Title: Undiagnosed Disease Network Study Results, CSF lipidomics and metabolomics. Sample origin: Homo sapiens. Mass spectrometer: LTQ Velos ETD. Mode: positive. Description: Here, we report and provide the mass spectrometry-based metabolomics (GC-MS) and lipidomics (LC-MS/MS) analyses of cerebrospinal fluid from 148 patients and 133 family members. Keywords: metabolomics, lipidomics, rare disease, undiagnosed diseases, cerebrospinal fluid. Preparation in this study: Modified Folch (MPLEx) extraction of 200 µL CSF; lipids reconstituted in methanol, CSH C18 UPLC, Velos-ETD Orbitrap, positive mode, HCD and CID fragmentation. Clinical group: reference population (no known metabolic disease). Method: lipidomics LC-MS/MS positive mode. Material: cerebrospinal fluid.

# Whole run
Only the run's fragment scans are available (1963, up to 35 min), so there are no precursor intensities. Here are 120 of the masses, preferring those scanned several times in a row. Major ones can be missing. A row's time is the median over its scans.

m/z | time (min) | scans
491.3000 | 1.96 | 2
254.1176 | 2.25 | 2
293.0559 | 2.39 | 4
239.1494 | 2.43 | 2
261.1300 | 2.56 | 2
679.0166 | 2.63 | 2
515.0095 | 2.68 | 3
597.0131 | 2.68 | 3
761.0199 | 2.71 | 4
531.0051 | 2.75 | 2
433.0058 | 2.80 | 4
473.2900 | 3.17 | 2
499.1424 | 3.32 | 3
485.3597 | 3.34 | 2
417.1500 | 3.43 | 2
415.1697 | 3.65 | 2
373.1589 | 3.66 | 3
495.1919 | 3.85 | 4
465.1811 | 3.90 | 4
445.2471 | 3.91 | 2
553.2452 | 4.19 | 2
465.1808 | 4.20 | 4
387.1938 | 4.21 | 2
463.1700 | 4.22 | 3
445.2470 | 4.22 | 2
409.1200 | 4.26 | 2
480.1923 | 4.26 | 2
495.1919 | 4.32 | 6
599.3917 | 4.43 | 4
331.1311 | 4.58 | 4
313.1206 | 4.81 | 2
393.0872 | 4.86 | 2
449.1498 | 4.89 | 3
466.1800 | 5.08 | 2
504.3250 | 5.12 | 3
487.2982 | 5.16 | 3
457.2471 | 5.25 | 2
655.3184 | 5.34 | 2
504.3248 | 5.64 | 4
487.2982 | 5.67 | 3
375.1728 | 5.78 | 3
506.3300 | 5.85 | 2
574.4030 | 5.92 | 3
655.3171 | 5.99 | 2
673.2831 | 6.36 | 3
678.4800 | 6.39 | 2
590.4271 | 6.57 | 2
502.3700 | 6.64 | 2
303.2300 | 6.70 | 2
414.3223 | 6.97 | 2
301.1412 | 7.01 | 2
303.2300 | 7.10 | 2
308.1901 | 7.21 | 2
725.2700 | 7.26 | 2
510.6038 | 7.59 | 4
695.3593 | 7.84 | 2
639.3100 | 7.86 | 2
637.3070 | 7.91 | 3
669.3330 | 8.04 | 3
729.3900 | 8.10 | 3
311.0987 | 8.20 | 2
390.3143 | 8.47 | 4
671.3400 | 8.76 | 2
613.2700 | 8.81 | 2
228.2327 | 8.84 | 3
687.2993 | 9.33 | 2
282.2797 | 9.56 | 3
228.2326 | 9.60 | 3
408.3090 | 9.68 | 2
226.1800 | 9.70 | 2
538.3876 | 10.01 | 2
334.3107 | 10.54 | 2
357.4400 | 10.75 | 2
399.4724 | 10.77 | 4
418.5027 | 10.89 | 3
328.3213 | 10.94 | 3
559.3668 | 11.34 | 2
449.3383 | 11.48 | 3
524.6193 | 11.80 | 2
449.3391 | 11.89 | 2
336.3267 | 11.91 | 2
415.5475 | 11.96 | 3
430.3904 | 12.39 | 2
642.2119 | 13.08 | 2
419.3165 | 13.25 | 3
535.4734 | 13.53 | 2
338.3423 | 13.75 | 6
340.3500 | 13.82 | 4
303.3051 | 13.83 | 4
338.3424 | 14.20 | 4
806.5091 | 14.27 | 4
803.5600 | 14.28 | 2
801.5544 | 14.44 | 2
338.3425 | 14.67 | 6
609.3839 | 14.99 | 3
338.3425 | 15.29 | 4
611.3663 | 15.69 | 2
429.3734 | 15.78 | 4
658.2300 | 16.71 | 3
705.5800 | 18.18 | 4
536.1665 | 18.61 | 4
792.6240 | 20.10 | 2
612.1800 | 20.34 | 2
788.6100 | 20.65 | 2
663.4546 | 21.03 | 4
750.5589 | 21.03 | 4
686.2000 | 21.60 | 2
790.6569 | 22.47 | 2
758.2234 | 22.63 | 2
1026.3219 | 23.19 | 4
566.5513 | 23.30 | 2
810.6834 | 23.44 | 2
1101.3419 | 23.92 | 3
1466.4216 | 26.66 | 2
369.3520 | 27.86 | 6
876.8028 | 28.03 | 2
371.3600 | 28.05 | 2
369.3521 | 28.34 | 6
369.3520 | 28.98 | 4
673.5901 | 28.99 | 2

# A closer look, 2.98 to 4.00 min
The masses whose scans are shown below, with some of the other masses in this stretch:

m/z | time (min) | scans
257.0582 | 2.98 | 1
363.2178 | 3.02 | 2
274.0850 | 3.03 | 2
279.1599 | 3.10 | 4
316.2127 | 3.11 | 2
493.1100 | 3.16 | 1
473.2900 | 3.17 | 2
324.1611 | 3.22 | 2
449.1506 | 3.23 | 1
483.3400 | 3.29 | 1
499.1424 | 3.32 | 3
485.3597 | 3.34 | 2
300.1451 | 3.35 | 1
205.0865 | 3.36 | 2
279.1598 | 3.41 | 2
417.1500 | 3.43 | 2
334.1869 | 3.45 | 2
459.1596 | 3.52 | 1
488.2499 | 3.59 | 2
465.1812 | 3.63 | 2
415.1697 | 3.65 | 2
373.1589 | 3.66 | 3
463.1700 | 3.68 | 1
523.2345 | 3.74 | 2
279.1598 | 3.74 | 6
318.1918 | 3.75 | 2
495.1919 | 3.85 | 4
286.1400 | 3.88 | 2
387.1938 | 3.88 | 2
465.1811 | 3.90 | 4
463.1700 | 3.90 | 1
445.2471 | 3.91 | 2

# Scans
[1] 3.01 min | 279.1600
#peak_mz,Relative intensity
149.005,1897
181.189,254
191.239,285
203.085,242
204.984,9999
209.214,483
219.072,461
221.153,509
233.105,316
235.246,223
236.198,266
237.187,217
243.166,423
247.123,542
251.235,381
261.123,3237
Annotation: Ion formula C16H23O4+; adduct and structure open. This scan alone may not settle the call. Much of the strong signal is not assigned to this ion.

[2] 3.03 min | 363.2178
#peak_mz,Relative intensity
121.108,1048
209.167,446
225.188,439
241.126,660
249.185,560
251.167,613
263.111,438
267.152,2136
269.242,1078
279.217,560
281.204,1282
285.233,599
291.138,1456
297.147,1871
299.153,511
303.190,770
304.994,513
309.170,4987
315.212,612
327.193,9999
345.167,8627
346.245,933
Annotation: Ion formula C21H31O5+; adduct and structure open. This scan alone may not settle the call.

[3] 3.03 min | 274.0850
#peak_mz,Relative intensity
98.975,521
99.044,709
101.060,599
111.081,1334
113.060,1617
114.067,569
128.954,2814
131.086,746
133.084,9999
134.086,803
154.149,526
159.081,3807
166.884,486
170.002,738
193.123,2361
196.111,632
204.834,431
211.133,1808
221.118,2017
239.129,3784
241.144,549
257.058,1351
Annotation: Mass differences fit NH3 to 257.058. Low-mass fragments fit 131.086 C10H11+, 113.060 C6H9O2+, 111.081 C7H11O+.

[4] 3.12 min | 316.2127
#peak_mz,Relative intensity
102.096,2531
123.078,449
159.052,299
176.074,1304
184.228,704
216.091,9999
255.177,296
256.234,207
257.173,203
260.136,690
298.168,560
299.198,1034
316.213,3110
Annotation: Ion formula C16H30NO5+; adduct and structure open. This scan alone may not settle the call. Much of the strong signal is not assigned to this ion.

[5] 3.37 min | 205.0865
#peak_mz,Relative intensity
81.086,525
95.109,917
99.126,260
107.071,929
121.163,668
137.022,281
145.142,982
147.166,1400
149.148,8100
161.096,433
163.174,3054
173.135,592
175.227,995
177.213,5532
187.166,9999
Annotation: Tentative composition C12H13O3+. This scan alone may not settle the call. Much of the strong signal is not assigned to this ion.

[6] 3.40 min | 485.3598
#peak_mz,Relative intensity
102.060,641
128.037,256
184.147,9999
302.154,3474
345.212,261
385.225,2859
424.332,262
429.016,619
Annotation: Tentative composition C26H49N2O6+. This scan alone may not settle the call. Confidence 0.71.

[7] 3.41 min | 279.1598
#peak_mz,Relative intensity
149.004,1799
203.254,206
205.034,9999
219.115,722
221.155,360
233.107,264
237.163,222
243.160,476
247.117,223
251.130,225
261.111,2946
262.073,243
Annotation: Ion formula C16H23O4+; adduct and structure open. This scan alone may not settle the call. Much of the strong signal is not assigned to this ion.

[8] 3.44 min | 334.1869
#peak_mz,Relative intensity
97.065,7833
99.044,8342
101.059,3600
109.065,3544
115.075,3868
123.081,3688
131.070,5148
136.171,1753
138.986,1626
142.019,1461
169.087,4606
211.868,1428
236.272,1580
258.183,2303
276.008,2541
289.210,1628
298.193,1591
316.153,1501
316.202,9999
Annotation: C15H28NO7+; most likely C15H24O7 as [M+NH4]+. No structure assigned. This scan alone may not settle the call. Confidence 0.74.
Annotated peaks:
- 316.153 = C15H24O7+•
- 169.087 = C9H13O3+
- 131.070 = C6H11O3+
- 123.081 = C8H11O+
- 115.075 = C6H11O2+
- 109.065 = C7H9O+
- 101.059 = C5H9O2+
- 99.044 = C5H7O2+
- 97.065 = C6H9O+

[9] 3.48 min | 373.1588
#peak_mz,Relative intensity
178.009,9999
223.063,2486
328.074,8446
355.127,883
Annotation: Best structure, with high confidence: Desacetyldiltiazem, COc1ccc(C2Sc3ccccc3N(CCN(C)C)C(=O)C2O)cc1 (C20H24N2O3S, [M+H]+). Confidence 0.92. Class: Benzothiazepines. This scan alone may not settle the call.
Candidates for C20H24N2O3S [M+H]+, with the chance of each:
- Desacetyldiltiazem, COc1ccc(C2Sc3ccccc3N(CCN(C)C)C(=O)C2O)cc1 92%
- other 8%
Annotated peaks:
- 223.063 = C14H9NO2+•
- 178.009 = C9H6O2S+•

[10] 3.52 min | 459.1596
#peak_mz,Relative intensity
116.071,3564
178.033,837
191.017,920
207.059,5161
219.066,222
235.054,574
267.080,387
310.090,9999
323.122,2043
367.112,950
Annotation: C23H27N2O6S+; most likely C23H26N2O6S as [M+H]+. No structure assigned. Confidence 0.88.
Candidates for C23H26N2O6S [M+H]+, with the chance of each:
- COC(=O)N(C)CCN1C(=O)C(OC(C)=O)C(c2ccc(OC)cc2)Sc2ccccc21 (in silico) 22%
- other 78%
Annotated peaks:
- 367.112 = C20H19N2O3S+
- 323.122 = C19H19N2OS+
- 310.090 = C18H16NO2S+
- 207.059 = C10H11N2OS+
- 191.017 = C10H7O2S+
- 178.033 = C9H8NOS+
- 116.071 = C5H10NO2+

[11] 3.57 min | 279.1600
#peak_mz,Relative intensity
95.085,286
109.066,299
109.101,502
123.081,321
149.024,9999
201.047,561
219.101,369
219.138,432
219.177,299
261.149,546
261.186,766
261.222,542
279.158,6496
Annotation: Tentatively Dibutyl phthalate, CCCCOC(=O)c1ccccc1C(=O)OCCCC or a related isomer (C16H22O4, [M+H]+). Confidence 0.50. Class: Benzene and substituted derivatives.
Annotated peaks:
- 279.158 = precursor
- 261.149 = C16H21O3+
- 219.138 = C14H19O2+
- 149.024 = C8H5O3+
- 109.101 = C8H13+

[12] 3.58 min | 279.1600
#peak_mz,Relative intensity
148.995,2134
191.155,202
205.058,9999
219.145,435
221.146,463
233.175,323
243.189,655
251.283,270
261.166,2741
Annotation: Tentative composition C16H23O4+. This scan alone may not settle the call. Much of the strong signal is not assigned to this ion.

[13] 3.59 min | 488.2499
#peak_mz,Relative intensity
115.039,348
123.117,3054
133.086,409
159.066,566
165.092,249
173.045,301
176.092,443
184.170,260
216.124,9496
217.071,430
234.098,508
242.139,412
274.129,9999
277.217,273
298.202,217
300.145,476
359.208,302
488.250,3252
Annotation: Tentative composition C23H38NO10+. Confidence 0.69.
Annotated peaks:
- 488.250 = precursor
- 300.145 = C14H22NO6+
- 274.129 = C12H20NO6+
- 242.139 = C12H20NO4+
- 234.098 = C9H16NO6+
- 217.071 = C9H13O6+
- 216.124 = C10H18NO4+
- 176.092 = C7H14NO4+
- 159.066 = C7H11O4+
- 133.086 = C6H13O3+
- 123.117 = C9H15+

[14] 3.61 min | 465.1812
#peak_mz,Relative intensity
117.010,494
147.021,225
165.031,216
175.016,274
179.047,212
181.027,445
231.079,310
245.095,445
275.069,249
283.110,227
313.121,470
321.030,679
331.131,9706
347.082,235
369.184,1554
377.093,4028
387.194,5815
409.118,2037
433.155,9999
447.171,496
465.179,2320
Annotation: Candidate ion formulas, none certain: C20H35O8P2+, score 0.66. Top candidate: [M+H]+ of C20H34O8P2. Assuming C20H35O8P2+: peaks explained: 447.171 C20H33O7P2+, 433.155 C19H31O7P2+, 409.118 C16H27O8P2+, 377.093 C15H23O7P2+, 369.184 C19H30O5P+, 321.030 C11H15O7P2+, 313.121 C15H22O5P+, 245.095 C11H18O4P+, 181.027 C5H10O5P+. Mass differences fit CH4O to 433.155, C4H8 to 409.118.

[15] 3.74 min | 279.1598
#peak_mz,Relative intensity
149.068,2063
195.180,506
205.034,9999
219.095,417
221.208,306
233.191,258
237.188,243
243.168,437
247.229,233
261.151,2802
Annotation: Ion formula C16H23O4+; adduct and structure open. This scan alone may not settle the call. Much of the strong signal is not assigned to this ion.

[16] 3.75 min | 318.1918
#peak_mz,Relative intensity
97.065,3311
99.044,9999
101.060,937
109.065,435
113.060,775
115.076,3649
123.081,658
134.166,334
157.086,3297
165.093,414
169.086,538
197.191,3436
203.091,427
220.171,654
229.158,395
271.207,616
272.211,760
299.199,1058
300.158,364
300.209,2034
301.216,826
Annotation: Tentative composition C15H28NO6+. Confidence 0.68.
Annotated peaks:
- 220.171 = C14H22NO+
- 203.091 = C9H15O5+
- 197.191 = C13H25O+
- 169.086 = C9H13O3+
- 157.086 = C8H13O3+
- 123.081 = C8H11O+
- 115.076 = C6H11O2+
- 113.060 = C6H9O2+
- 109.065 = C7H9O+
- 101.060 = C5H9O2+
- 99.044 = C5H7O2+
- 97.065 = C6H9O+

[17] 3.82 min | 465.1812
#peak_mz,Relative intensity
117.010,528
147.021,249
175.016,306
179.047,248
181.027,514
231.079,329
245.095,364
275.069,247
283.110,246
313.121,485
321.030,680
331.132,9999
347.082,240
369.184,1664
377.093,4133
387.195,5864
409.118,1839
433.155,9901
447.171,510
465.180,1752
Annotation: Candidate ion formulas, none certain: C20H35O8P2+, score 0.64. Top candidate: [M+H]+ of C20H34O8P2. Assuming C20H35O8P2+: fragment formulas: 447.171 C20H33O7P2+, 433.155 C19H31O7P2+, 409.118 C16H27O8P2+, 377.093 C15H23O7P2+, 369.184 C19H30O5P+, 321.030 C11H15O7P2+, 313.121 C15H22O5P+, 181.027 C5H10O5P+. Mass differences fit CH4O to 433.155, C4H8 to 409.118.

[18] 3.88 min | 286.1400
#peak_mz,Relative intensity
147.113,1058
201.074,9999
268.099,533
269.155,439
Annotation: Candidate ion formulas, none certain: C12H20N3O5+, score 0.44. Low-mass fragments fit 147.113 C6H15N2O2+.

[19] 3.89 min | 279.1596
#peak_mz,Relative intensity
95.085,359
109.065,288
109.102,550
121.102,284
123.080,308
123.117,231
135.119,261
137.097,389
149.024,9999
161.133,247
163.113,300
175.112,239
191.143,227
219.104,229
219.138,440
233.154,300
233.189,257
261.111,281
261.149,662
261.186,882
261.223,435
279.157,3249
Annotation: C16H23O4+; most likely C16H22O4 as [M+H]+. No structure assigned. Confidence 0.94. Class: Benzene and substituted derivatives.
Annotated peaks:
- 279.157 = precursor
- 261.149 = C16H21O3+
- 219.138 = C14H19O2+
- 149.024 = C8H5O3+
- 109.102 = C8H13+

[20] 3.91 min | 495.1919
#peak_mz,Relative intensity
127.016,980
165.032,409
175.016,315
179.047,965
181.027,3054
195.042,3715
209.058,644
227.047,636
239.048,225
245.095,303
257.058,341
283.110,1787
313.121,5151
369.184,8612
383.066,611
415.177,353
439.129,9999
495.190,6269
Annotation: Candidate ion formulas, none certain: C21H37O9P2+, score 0.62. Top candidate: [M+H]+ of C21H36O9P2. Assuming C21H37O9P2+: assigned ions: 439.129 C17H29O9P2+, 383.066 C13H21O9P2+, 369.184 C19H30O5P+, 313.121 C15H22O5P+, 283.110 C14H20O4P+, 227.047 C10H12O4P+, 209.058 C7H14O5P+, 195.042 C6H12O5P+, 181.027 C5H10O5P+, 179.047 C6H12O4P+, 165.032 C5H10O4P+, 127.016 C2H8O4P+. Mass differences fit C4H8 to 439.129.

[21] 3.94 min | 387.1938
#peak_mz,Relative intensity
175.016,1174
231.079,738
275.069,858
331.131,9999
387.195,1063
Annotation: Candidate ion formulas, none certain: C19H32O6P+, score 0.56; C24H28NaO3+, score 0.09. Top candidate: [M+H]+ of C19H31O6P. Assuming C19H32O6P+: fragment formulas: 331.131 C15H24O6P+, 275.069 C11H16O6P+, 231.079 C10H16O4P+, 175.016 C6H8O4P+. Mass differences fit C4H8 to 331.131.

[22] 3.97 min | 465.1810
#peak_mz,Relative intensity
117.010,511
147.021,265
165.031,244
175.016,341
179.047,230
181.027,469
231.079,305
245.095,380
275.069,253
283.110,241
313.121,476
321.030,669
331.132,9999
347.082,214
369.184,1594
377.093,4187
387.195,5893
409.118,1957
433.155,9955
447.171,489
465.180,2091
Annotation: Candidate ion formulas, none certain: C20H35O8P2+, score 0.63. Top candidate: [M+H]+ of C20H34O8P2. Assuming C20H35O8P2+: fragments: 447.171 C20H33O7P2+, 433.155 C19H31O7P2+, 409.118 C16H27O8P2+, 377.093 C15H23O7P2+, 369.184 C19H30O5P+, 321.030 C11H15O7P2+, 313.121 C15H22O5P+, 181.027 C5H10O5P+. Mass differences fit CH4O to 433.155, C4H8 to 409.118.

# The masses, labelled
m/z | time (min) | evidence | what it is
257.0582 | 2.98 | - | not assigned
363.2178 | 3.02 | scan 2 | probably C21H31O5+
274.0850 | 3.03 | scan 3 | not assigned
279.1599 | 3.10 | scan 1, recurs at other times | probably C16H23O4+ (the spectrum may be mixed) (perhaps background, or a peak's tail)
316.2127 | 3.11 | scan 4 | probably C16H30NO5+ (the spectrum may be mixed)
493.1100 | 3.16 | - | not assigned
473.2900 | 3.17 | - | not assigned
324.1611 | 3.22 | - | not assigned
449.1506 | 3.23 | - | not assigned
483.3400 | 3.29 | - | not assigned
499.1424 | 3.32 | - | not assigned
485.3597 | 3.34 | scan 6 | tentatively C26H49N2O6+
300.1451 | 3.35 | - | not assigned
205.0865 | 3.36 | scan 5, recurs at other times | tentatively C12H13O3+ (the spectrum may be mixed) (perhaps background, or a peak's tail)
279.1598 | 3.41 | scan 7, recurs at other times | probably C16H23O4+ (the spectrum may be mixed) (perhaps background, or a peak's tail)
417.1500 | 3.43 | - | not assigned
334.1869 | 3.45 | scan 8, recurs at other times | probably C15H24O7 [M+NH4]+ (perhaps background, or a peak's tail)
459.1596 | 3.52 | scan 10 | probably C23H26N2O6S [M+H]+
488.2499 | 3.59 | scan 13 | tentatively C23H38NO10+
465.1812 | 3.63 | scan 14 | not assigned
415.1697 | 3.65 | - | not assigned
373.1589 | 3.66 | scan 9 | likely Desacetyldiltiazem, C20H24N2O3S [M+H]+
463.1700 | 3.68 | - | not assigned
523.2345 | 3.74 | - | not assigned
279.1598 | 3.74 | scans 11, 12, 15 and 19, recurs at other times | tentatively Dibutyl phthalate or an isomer, C16H22O4 [M+H]+, usually a lab contaminant (perhaps background, or a peak's tail)
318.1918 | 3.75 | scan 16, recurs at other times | tentatively C15H28NO6+ (perhaps background, or a peak's tail)
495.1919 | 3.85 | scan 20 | not assigned
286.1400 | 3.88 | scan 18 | not assigned
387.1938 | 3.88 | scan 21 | not assigned
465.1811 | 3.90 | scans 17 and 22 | not assigned
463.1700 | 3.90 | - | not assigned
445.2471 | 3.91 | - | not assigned